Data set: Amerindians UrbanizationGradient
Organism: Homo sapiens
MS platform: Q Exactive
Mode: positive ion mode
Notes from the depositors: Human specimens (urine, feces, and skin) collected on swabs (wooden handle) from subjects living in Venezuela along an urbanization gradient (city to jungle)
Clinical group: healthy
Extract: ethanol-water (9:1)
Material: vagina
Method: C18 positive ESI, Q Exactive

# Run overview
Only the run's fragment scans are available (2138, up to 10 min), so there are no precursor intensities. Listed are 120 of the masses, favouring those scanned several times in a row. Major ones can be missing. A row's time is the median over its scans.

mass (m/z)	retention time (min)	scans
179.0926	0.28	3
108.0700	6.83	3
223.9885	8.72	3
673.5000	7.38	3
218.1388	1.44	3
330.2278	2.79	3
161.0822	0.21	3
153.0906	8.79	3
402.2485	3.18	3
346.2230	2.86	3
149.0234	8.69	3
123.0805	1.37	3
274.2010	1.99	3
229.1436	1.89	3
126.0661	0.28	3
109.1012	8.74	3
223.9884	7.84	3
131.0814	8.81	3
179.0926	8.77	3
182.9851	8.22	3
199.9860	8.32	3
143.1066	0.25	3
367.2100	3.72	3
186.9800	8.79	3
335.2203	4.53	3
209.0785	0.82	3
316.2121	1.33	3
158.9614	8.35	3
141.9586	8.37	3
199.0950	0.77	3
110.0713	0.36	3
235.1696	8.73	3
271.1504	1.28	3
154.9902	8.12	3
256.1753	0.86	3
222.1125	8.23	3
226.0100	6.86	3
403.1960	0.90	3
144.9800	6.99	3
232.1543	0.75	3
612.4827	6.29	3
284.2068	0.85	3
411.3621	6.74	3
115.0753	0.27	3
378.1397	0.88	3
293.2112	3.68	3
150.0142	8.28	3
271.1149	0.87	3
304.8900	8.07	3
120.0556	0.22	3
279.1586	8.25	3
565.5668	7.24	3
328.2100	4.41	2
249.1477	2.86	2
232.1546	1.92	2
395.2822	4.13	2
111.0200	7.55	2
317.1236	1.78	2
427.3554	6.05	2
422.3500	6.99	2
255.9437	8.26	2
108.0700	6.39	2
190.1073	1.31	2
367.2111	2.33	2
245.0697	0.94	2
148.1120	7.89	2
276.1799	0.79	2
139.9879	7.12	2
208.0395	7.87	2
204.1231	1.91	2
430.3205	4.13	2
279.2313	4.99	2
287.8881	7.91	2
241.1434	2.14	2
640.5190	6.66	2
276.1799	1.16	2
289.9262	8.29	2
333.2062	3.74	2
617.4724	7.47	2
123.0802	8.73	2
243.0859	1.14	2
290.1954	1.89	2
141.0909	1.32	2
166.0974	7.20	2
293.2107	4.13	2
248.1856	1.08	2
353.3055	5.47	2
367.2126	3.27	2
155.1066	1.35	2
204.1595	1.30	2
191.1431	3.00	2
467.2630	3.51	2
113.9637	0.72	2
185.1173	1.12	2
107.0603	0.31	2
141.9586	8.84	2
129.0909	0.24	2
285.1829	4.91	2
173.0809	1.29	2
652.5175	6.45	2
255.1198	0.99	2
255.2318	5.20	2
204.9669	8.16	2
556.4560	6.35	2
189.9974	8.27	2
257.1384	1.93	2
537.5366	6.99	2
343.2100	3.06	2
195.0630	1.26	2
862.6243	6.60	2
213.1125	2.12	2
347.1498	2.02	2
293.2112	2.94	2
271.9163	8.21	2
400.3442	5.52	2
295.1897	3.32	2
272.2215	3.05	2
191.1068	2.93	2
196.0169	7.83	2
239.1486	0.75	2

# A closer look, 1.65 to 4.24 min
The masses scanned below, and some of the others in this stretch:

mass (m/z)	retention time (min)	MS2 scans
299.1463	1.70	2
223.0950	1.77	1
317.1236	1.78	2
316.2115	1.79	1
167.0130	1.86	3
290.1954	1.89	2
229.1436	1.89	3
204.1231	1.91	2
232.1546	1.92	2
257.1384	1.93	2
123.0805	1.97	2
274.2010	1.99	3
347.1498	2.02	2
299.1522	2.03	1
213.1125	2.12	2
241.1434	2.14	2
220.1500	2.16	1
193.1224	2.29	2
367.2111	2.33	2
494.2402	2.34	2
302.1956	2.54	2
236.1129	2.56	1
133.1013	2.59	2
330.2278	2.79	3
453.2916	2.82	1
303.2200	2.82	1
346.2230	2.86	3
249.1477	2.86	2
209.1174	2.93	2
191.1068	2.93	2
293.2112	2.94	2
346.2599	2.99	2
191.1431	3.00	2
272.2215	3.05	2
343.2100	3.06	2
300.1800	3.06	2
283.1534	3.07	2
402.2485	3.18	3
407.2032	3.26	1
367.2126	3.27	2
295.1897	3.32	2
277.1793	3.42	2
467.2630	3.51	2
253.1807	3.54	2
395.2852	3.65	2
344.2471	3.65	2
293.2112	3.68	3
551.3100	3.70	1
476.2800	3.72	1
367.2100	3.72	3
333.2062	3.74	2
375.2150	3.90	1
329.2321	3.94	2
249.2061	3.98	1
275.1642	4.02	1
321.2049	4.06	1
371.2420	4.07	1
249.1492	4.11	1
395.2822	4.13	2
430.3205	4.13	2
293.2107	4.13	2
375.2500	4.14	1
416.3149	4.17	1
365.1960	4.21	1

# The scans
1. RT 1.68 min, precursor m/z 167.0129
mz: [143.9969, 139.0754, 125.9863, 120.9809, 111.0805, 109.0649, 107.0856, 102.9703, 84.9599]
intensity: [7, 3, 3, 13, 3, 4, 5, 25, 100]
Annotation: Reads as inorganic or metal-containing ion. Confidence 0.80.

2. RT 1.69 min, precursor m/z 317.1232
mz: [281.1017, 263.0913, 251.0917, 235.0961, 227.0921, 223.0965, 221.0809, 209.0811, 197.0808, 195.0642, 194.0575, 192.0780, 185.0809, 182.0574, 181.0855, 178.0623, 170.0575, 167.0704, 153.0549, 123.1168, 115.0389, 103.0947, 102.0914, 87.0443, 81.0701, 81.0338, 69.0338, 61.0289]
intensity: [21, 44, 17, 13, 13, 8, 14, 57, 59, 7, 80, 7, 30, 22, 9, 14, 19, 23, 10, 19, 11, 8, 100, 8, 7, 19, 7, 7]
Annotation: Ion C14H21O8+, likely [M+H]+ of C14H20O8; structure open. Confidence 0.95.
Peak assignments:
61.0289: C2H5O2+
69.0338: C4H5O+
81.0338: C5H5O+
81.0701: C6H9+
87.0443: C4H7O2+
115.0389: C5H7O3+
123.1168: C9H15+
153.0549: C8H9O3+
167.0704: C9H11O3+
170.0575: C8H10O4+•
178.0623: C10H10O3+•
181.0855: C10H13O3+
182.0574: C9H10O4+•
185.0809: C9H13O4+
194.0575: C10H10O4+•
195.0642: C10H11O4+
197.0808: C10H13O4+
209.0811: C11H13O4+
221.0809: C12H13O4+
223.0965: C12H15O4+ (loss of C2H6O4)
227.0921: C11H15O5+ (loss of C3H6O3)
235.0961: C13H15O4+
251.0917: C13H15O5+
263.0913: C14H15O5+ (loss of 3 H2O)
281.1017: C14H17O6+ (loss of 2 H2O)

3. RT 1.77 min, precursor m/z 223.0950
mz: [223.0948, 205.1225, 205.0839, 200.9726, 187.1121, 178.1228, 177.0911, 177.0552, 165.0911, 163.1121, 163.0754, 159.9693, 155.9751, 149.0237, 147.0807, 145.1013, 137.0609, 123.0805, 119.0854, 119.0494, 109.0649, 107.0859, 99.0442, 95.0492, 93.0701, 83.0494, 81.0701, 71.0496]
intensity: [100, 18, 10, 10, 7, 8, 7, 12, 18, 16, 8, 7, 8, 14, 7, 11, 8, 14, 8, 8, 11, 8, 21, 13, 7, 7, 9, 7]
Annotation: Tentative composition C10H16NaO4+. Confidence 0.63.
Peak assignments:
71.0496: C4H7O+
81.0701: C6H9+
83.0494: C5H7O+
93.0701: C7H9+
95.0492: C6H7O+
99.0442: C5H7O2+
107.0859: C8H11+
109.0649: C7H9O+
119.0494: C8H7O+
119.0854: C9H11+
137.0609: C8H9O2+
147.0807: C10H11O+
163.0754: C10H11O2+
165.0911: C10H13O2+
205.0839: C10H14NaO3+ (loss of H2O)
223.0948: precursor

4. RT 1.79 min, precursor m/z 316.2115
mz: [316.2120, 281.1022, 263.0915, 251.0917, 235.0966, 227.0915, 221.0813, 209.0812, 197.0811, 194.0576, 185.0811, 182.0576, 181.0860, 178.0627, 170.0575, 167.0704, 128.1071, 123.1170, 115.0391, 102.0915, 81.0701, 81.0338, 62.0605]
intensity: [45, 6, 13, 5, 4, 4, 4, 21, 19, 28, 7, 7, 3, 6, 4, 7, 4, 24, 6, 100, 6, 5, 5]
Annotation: Ion C16H30NO5+, likely [M+H]+ of C16H29NO5; structure open. A better scan would help confirm this. Confidence 0.91.
Candidates for C16H29NO5 [M+H]+, with the chance of each:
COC(=O)CCC(=O)OCCN1C(C)(C)CC(O)CC1(C)C: 40%
C=C(CC(=O)OC)OOCCN1C(C)(C)CC(O)CC1(C)C: 4%
something else: 56%
Peak assignments:
62.0605: C2H8NO+
81.0338: C5H5O+
81.0701: C6H9+
102.0915: C5H12NO+
115.0391: C5H7O3+
123.1170: C9H15+
167.0704: C9H11O3+
185.0811: C9H13O4+
316.2120: precursor

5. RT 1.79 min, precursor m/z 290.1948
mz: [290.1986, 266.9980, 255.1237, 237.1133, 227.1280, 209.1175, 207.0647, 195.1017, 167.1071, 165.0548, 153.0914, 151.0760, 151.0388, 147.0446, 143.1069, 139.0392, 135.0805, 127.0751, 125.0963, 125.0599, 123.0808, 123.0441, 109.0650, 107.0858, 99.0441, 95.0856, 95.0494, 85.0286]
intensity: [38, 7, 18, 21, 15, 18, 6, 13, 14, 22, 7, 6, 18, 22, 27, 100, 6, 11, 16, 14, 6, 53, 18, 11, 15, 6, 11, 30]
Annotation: Ion C14H28NO5+, likely [M+NH4]+ of C14H24O5; structure open. Confidence 0.74.
Peak assignments:
85.0286: C4H5O2+
95.0494: C6H7O+
95.0856: C7H11+
99.0441: C5H7O2+
107.0858: C8H11+
109.0650: C7H9O+
123.0441: C7H7O2+
125.0599: C7H9O2+
127.0751: C7H11O2+
135.0805: C9H11O+
139.0392: C7H7O3+
143.1069: C8H15O2+
147.0446: C9H7O2+
151.0388: C8H7O3+
151.0760: C9H11O2+
153.0914: C9H13O2+
195.1017: C11H15O3+
209.1175: C12H17O3+
227.1280: C12H19O4+
290.1986: precursor

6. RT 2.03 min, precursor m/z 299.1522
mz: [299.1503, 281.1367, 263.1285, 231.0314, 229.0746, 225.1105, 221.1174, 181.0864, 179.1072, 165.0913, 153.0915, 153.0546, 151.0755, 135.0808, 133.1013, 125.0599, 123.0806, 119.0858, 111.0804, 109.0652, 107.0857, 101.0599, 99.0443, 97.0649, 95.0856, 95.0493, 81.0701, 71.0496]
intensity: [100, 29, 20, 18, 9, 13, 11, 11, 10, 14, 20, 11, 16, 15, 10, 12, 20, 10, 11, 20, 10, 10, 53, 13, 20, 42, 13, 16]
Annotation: Fragments with one fitting formula: 119.0858 C9H11+, 109.0652 C7H9O+, 107.0857 C8H11+, 95.0856 C7H11+, 81.0701 C6H9+, 71.0496 C4H7O+.

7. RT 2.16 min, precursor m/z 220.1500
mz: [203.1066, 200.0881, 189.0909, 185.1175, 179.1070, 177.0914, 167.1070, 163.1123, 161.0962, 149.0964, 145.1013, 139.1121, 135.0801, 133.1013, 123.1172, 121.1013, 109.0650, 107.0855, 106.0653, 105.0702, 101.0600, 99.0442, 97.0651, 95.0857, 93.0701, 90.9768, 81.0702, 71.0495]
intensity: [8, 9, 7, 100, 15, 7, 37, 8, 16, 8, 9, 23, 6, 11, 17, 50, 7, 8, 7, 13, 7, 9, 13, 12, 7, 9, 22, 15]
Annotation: Fragments with one fitting formula: 71.0495 C4H7O+.

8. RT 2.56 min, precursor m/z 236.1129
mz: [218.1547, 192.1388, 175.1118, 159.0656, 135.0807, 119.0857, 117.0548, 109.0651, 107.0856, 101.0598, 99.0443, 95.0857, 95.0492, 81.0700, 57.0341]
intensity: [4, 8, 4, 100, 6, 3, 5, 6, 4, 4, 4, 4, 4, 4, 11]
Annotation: [M+NH4]+ of C9H14O6; best candidate, uncertain: triacetin, CC(=O)OCC(COC(C)=O)OC(C)=O. Confidence 0.63.
Candidates for C9H14O6 [M+NH4]+, with the chance of each:
triacetin, CC(=O)OCC(COC(C)=O)OC(C)=O: 63%
1,1-diacetyloxypropan-2-yl acetate, CC(=O)OC(C)C(OC(C)=O)OC(C)=O: 19%
3,3-diacetyloxypropyl acetate, CC(=O)OCCC(OC(C)=O)OC(C)=O: 8%
something else: 10%
Peak assignments:
57.0341: C3H5O+
81.0700: C6H9+
101.0598: C5H9O2+
107.0856: C8H11+
109.0651: C7H9O+
117.0548: C5H9O3+
159.0656: C7H11O4+ (loss of C2H7NO2)

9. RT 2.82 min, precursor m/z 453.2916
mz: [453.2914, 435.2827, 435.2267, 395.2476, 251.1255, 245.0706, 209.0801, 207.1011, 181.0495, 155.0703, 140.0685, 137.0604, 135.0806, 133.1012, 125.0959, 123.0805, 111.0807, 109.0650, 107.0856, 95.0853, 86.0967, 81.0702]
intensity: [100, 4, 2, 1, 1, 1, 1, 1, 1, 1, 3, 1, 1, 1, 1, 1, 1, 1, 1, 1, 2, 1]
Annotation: Losses from the precursor: H2O to 435.2827. Fragments with one fitting formula: 107.0856 C8H11+, 95.0853 C7H11+, 86.0967 C5H12N+, 81.0702 C6H9+.

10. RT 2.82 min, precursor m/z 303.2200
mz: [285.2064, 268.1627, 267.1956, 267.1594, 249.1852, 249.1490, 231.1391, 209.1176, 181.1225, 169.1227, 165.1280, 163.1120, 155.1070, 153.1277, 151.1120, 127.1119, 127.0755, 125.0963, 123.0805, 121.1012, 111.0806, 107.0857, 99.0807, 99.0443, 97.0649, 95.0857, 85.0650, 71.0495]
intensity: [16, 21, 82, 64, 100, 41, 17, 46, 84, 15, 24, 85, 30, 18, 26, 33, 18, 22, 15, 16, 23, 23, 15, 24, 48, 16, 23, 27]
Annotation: Fragments with one fitting formula: 95.0857 C7H11+, 71.0495 C4H7O+.

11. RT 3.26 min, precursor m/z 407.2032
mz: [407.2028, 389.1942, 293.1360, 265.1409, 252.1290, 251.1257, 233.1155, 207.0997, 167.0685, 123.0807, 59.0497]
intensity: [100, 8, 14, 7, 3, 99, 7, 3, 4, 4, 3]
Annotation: Tentative composition C20H32NaO7+. A better scan would help confirm this. Confidence 0.68.
Peak assignments:
167.0685: C7H12NaO3+
233.1155: C12H18NaO3+
251.1257: C12H20NaO4+
265.1409: C13H22NaO4+
293.1360: C14H22NaO5+
389.1942: C20H30NaO6+ (loss of H2O)
407.2028: precursor

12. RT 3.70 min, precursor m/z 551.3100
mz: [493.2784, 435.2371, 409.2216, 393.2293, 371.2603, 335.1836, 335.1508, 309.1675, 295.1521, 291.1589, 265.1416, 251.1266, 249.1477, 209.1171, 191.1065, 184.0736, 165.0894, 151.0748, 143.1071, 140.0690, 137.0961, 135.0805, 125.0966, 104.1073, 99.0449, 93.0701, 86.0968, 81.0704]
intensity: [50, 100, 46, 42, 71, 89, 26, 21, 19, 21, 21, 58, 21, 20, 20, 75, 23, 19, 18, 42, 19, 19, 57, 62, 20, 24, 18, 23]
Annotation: Fragments with one fitting formula: 143.1071 C8H15O2+, 104.1073 C5H14NO+, 99.0449 C5H7O2+, 93.0701 C7H9+, 86.0968 C5H12N+, 81.0704 C6H9+.

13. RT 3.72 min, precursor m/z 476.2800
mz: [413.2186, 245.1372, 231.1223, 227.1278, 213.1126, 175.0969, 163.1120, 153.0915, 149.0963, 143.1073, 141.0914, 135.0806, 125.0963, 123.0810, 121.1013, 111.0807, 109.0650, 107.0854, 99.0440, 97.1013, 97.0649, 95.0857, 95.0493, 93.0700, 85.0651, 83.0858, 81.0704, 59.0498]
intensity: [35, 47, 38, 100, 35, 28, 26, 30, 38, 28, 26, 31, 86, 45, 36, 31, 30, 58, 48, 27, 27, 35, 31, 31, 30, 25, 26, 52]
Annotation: Fragments with one fitting formula: 143.1073 C8H15O2+, 141.0914 C8H13O2+, 107.0854 C8H11+, 97.1013 C7H13+, 95.0857 C7H11+, 93.0700 C7H9+, 83.0858 C6H11+, 81.0704 C6H9+, 59.0498 C3H7O+.

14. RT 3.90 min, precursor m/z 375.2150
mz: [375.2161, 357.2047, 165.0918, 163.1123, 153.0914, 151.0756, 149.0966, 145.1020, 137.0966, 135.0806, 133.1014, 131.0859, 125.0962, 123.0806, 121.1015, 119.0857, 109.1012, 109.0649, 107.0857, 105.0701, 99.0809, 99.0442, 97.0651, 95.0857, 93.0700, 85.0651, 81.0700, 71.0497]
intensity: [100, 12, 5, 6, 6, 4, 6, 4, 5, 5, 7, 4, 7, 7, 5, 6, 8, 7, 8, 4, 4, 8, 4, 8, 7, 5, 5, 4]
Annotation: Candidate ion formulas, none certain: C22H31O5+, score 0.83; C20H32NaO5+, score 0.10. Under C22H31O5+: peaks explained: 357.2047 C22H29O4+, 165.0918 C10H13O2+, 163.1123 C11H15O+, 153.0914 C9H13O2+, 151.0756 C9H11O2+, 149.0966 C10H13O+, 145.1020 C11H13+, 137.0966 C9H13O+, 135.0806 C9H11O+, 131.0859 C10H11+, 119.0857 C9H11+, 109.1012 C8H13+, 109.0649 C7H9O+, 107.0857 C8H11+, 105.0701 C8H9+, 99.0809 C6H11O+, 99.0442 C5H7O2+, 97.0651 C6H9O+, 95.0857 C7H11+, 93.0700 C7H9+, 85.0651 C5H9O+, 81.0700 C6H9+, 71.0497 C4H7O+. Losses from the precursor: H2O to 357.2047.

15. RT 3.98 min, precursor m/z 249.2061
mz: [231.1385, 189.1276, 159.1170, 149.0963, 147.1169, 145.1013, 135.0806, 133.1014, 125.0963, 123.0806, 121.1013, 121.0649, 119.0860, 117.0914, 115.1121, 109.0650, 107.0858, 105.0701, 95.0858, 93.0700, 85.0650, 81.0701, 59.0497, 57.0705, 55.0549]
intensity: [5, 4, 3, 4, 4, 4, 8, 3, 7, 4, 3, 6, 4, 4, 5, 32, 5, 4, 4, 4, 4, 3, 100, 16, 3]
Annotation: Ion C13H29O4+, likely [M+H]+ of C13H28O4; structure open. Confidence 0.96.
Peak assignments:
57.0705: C4H9+
59.0497: C3H7O+
85.0650: C5H9O+
93.0700: C7H9+
107.0858: C8H11+
109.0650: C7H9O+
115.1121: C7H15O+

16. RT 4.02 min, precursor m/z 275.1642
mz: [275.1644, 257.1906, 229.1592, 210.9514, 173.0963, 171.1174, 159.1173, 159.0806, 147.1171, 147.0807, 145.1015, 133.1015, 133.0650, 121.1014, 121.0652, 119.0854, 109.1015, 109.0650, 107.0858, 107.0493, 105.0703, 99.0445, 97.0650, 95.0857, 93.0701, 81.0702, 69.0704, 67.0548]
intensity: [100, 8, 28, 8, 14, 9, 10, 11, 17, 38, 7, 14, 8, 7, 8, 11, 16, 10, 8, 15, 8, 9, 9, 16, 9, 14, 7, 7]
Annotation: Ion formula C17H23O3+; adduct and structure open. May be an in-source fragment. Confidence 1.00.
Peak assignments:
67.0548: C5H7+
69.0704: C5H9+
81.0702: C6H9+
93.0701: C7H9+
95.0857: C7H11+
97.0650: C6H9O+
99.0445: C5H7O2+
105.0703: C8H9+
107.0493: C7H7O+
107.0858: C8H11+
109.0650: C7H9O+
109.1015: C8H13+
119.0854: C9H11+
121.0652: C8H9O+
133.0650: C9H9O+
145.1015: C11H13+
147.0807: C10H11O+
147.1171: C11H15+
159.0806: C11H11O+
159.1173: C12H15+
171.1174: C13H15+
173.0963: C12H13O+
229.1592: C16H21O+ (loss of CH2O2)
275.1644: precursor

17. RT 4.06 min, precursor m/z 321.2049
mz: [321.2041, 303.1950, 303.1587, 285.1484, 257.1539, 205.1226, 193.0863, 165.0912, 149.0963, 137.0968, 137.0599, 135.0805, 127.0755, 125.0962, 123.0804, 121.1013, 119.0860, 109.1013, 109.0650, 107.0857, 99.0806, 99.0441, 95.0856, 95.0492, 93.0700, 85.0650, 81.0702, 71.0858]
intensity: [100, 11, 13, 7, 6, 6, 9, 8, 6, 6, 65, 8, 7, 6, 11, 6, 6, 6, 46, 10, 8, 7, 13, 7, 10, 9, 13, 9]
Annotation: Ion C19H29O4+, likely [M+H]+ of C19H28O4; structure open. Confidence 0.79.
Peak assignments:
71.0858: C5H11+
81.0702: C6H9+
85.0650: C5H9O+
93.0700: C7H9+
95.0492: C6H7O+
95.0856: C7H11+
99.0441: C5H7O2+
99.0806: C6H11O+
107.0857: C8H11+
109.0650: C7H9O+
109.1013: C8H13+
119.0860: C9H11+
127.0755: C7H11O2+
135.0805: C9H11O+
137.0599: C8H9O2+
137.0968: C9H13O+
149.0963: C10H13O+
165.0912: C10H13O2+
193.0863: C11H13O3+
205.1226: C13H17O2+
257.1539: C17H21O2+
303.1950: C19H27O3+ (loss of H2O)
321.2041: precursor

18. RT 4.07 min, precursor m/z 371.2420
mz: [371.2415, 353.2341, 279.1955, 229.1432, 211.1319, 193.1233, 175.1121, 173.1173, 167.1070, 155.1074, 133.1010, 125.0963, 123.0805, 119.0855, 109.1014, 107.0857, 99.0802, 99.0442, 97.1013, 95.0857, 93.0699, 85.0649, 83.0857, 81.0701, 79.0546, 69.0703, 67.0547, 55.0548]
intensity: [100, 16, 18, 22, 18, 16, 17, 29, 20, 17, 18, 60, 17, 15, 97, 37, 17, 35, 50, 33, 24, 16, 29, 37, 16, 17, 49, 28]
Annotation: Ion formula C20H35O6+; adduct and structure open. This ion alone may not settle the call. Confidence 0.92.
Peak assignments:
55.0548: C4H7+
67.0547: C5H7+
69.0703: C5H9+
79.0546: C6H7+
81.0701: C6H9+
83.0857: C6H11+
85.0649: C5H9O+
93.0699: C7H9+
95.0857: C7H11+
97.1013: C7H13+
99.0442: C5H7O2+
99.0802: C6H11O+
107.0857: C8H11+
109.1014: C8H13+
119.0855: C9H11+
155.1074: C9H15O2+
167.1070: C10H15O2+
173.1173: C9H17O3+
175.1121: C12H15O+
193.1233: C12H17O2+
211.1319: C12H19O3+
229.1432: C12H21O4+
279.1955: C17H27O3+ (loss of C3H8O3)
353.2341: C20H33O5+ (loss of H2O)
371.2415: precursor

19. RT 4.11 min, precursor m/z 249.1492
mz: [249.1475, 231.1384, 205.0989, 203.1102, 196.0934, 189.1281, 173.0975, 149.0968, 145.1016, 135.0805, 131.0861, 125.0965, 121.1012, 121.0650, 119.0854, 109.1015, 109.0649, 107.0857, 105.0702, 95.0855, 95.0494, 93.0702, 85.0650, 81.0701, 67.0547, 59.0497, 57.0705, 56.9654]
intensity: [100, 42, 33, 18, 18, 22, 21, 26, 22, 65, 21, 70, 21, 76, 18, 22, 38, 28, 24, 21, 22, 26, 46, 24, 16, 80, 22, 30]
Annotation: Ion formula C15H21O3+; adduct and structure open. A better scan would help confirm this. Confidence 0.91.
Peak assignments:
57.0705: C4H9+
59.0497: C3H7O+
67.0547: C5H7+
81.0701: C6H9+
85.0650: C5H9O+
93.0702: C7H9+
95.0494: C6H7O+
95.0855: C7H11+
105.0702: C8H9+
107.0857: C8H11+
109.0649: C7H9O+
109.1015: C8H13+
119.0854: C9H11+
121.0650: C8H9O+
131.0861: C10H11+
135.0805: C9H11O+
145.1016: C11H13+
149.0968: C10H13O+
189.1281: C13H17O+ (loss of C2H4O2)
231.1384: C15H19O2+ (loss of H2O)
249.1475: precursor

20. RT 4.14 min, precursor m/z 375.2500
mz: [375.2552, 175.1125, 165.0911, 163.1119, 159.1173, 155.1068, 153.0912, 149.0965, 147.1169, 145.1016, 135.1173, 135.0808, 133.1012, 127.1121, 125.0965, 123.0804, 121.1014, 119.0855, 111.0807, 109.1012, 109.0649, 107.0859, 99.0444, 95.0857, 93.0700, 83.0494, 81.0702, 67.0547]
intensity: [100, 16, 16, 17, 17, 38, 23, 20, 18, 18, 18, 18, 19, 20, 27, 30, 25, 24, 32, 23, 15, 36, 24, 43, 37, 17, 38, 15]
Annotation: Tentative composition C23H35O4+. Confidence 0.79.
Peak assignments:
67.0547: C5H7+
81.0702: C6H9+
83.0494: C5H7O+
93.0700: C7H9+
95.0857: C7H11+
99.0444: C5H7O2+
107.0859: C8H11+
109.0649: C7H9O+
109.1012: C8H13+
111.0807: C7H11O+
119.0855: C9H11+
127.1121: C8H15O+
135.0808: C9H11O+
135.1173: C10H15+
145.1016: C11H13+
147.1169: C11H15+
149.0965: C10H13O+
153.0912: C9H13O2+
155.1068: C9H15O2+
159.1173: C12H15+
163.1119: C11H15O+
165.0911: C10H13O2+
175.1125: C12H15O+
375.2552: precursor

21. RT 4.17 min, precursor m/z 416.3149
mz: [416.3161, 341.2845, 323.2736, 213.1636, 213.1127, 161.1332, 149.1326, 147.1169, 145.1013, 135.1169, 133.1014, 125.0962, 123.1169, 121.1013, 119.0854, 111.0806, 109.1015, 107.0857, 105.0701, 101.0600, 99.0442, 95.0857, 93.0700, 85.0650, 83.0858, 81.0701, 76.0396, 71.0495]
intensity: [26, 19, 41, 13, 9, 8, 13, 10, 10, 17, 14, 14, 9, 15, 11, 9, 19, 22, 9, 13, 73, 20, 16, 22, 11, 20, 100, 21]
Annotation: Ion formula C26H42NO3+; adduct and structure open. Confidence 1.00. Likely class: Steroids and steroid derivatives.
Peak assignments:
71.0495: C4H7O+
76.0396: C2H6NO2+
81.0701: C6H9+
83.0858: C6H11+
85.0650: C5H9O+
93.0700: C7H9+
95.0857: C7H11+
99.0442: C5H7O2+
101.0600: C5H9O2+
105.0701: C8H9+
107.0857: C8H11+
109.1015: C8H13+
111.0806: C7H11O+
119.0854: C9H11+
123.1169: C9H15+
135.1169: C10H15+
145.1013: C11H13+
147.1169: C11H15+
149.1326: C11H17+
161.1332: C12H17+
213.1636: C16H21+
323.2736: C24H35+ (loss of C2H7NO3)
341.2845: C24H37O+ (loss of C2H5NO2)
416.3161: precursor

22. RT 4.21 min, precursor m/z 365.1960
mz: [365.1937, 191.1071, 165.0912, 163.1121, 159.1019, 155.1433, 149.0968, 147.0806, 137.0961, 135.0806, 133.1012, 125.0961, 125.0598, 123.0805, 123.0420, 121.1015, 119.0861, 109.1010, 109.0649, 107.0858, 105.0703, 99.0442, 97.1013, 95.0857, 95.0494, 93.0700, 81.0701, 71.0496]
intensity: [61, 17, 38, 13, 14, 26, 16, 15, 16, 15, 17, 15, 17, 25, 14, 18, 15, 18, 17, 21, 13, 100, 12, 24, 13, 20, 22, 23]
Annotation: Best formula C20H28O6 as [M+H]+; not identified further.
Peak assignments:
71.0496: C4H7O+
81.0701: C6H9+
93.0700: C7H9+
95.0494: C6H7O+
95.0857: C7H11+
97.1013: C7H13+
99.0442: C5H7O2+
105.0703: C8H9+
107.0858: C8H11+
109.0649: C7H9O+
109.1010: C8H13+
119.0861: C9H11+
125.0598: C7H9O2+
135.0806: C9H11O+
137.0961: C9H13O+
147.0806: C10H11O+
149.0968: C10H13O+
155.1433: C10H19O+
159.1019: C8H15O3+
163.1121: C11H15O+
165.0912: C10H13O2+
191.1071: C12H15O2+
365.1937: precursor

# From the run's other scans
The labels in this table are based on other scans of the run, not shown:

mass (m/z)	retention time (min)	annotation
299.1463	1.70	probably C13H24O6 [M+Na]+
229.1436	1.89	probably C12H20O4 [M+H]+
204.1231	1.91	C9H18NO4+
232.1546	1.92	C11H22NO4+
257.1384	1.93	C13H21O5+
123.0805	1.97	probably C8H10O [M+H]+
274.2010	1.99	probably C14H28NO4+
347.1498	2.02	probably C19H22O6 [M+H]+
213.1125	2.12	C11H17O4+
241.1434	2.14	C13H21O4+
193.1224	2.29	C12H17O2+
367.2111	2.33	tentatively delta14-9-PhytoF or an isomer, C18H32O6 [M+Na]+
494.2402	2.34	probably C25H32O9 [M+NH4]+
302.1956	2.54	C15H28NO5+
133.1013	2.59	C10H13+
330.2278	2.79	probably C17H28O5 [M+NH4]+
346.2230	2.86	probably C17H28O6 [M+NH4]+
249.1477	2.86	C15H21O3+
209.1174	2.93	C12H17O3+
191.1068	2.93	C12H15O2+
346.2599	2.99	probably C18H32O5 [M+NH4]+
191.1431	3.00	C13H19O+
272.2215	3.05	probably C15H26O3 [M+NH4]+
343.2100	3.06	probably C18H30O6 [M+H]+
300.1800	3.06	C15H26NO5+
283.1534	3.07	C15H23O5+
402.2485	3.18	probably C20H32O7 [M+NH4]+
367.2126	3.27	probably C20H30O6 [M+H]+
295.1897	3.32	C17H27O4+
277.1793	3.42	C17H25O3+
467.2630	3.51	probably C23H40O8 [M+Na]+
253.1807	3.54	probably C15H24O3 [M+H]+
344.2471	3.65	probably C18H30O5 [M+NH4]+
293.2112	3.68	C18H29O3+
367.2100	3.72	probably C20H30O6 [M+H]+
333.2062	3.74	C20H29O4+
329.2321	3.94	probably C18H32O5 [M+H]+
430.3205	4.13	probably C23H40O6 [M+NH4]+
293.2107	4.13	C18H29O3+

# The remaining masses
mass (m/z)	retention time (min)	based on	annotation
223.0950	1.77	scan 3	tentatively C10H16NaO4+
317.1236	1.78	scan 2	probably C14H20O8 [M+H]+
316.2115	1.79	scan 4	probably C16H29NO5 [M+H]+
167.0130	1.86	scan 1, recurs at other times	probably an inorganic or metal-containing ion (perhaps background, or a peak's tail)
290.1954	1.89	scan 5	probably C14H24O5 [M+NH4]+
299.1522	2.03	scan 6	not assigned
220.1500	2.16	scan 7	not assigned
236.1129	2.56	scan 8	tentatively triacetin, C9H14O6 [M+NH4]+
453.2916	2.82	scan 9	not assigned
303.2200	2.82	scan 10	not assigned
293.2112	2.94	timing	probably [M+H-2H2O]+ of the molecule that gives 346.2599 (C18H32O5)
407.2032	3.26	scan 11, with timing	probably [M+Na]+ of the molecule that gives 402.2485 (C20H32O7)
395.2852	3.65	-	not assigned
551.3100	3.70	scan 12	not assigned
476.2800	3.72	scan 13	not assigned
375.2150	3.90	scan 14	not assigned
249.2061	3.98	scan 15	probably C13H28O4 [M+H]+
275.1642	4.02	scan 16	C17H23O3+
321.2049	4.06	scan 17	probably C19H28O4 [M+H]+
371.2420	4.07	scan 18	probably C20H35O6+
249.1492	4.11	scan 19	probably C15H21O3+
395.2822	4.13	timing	probably [M+H-H2O]+ of the molecule that gives 430.3205 (C23H40O6)
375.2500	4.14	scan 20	tentatively C23H35O4+
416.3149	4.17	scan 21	C26H42NO3+
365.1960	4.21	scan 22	probably C20H28O6 [M+H]+

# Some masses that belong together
- At 2.99 min, 2 masses probably come from one molecule, C18H32O5: 346.2599 [M+NH4]+ and 293.2112 [M+H-2H2O]+.
- At 3.18 min, 2 masses probably come from one molecule, C20H32O7: 402.2485 [M+NH4]+ and 407.2032 [M+Na]+.
- At 4.13 min, 2 masses probably come from one molecule, C23H40O6: 430.3205 [M+NH4]+ and 395.2822 [M+H-H2O]+.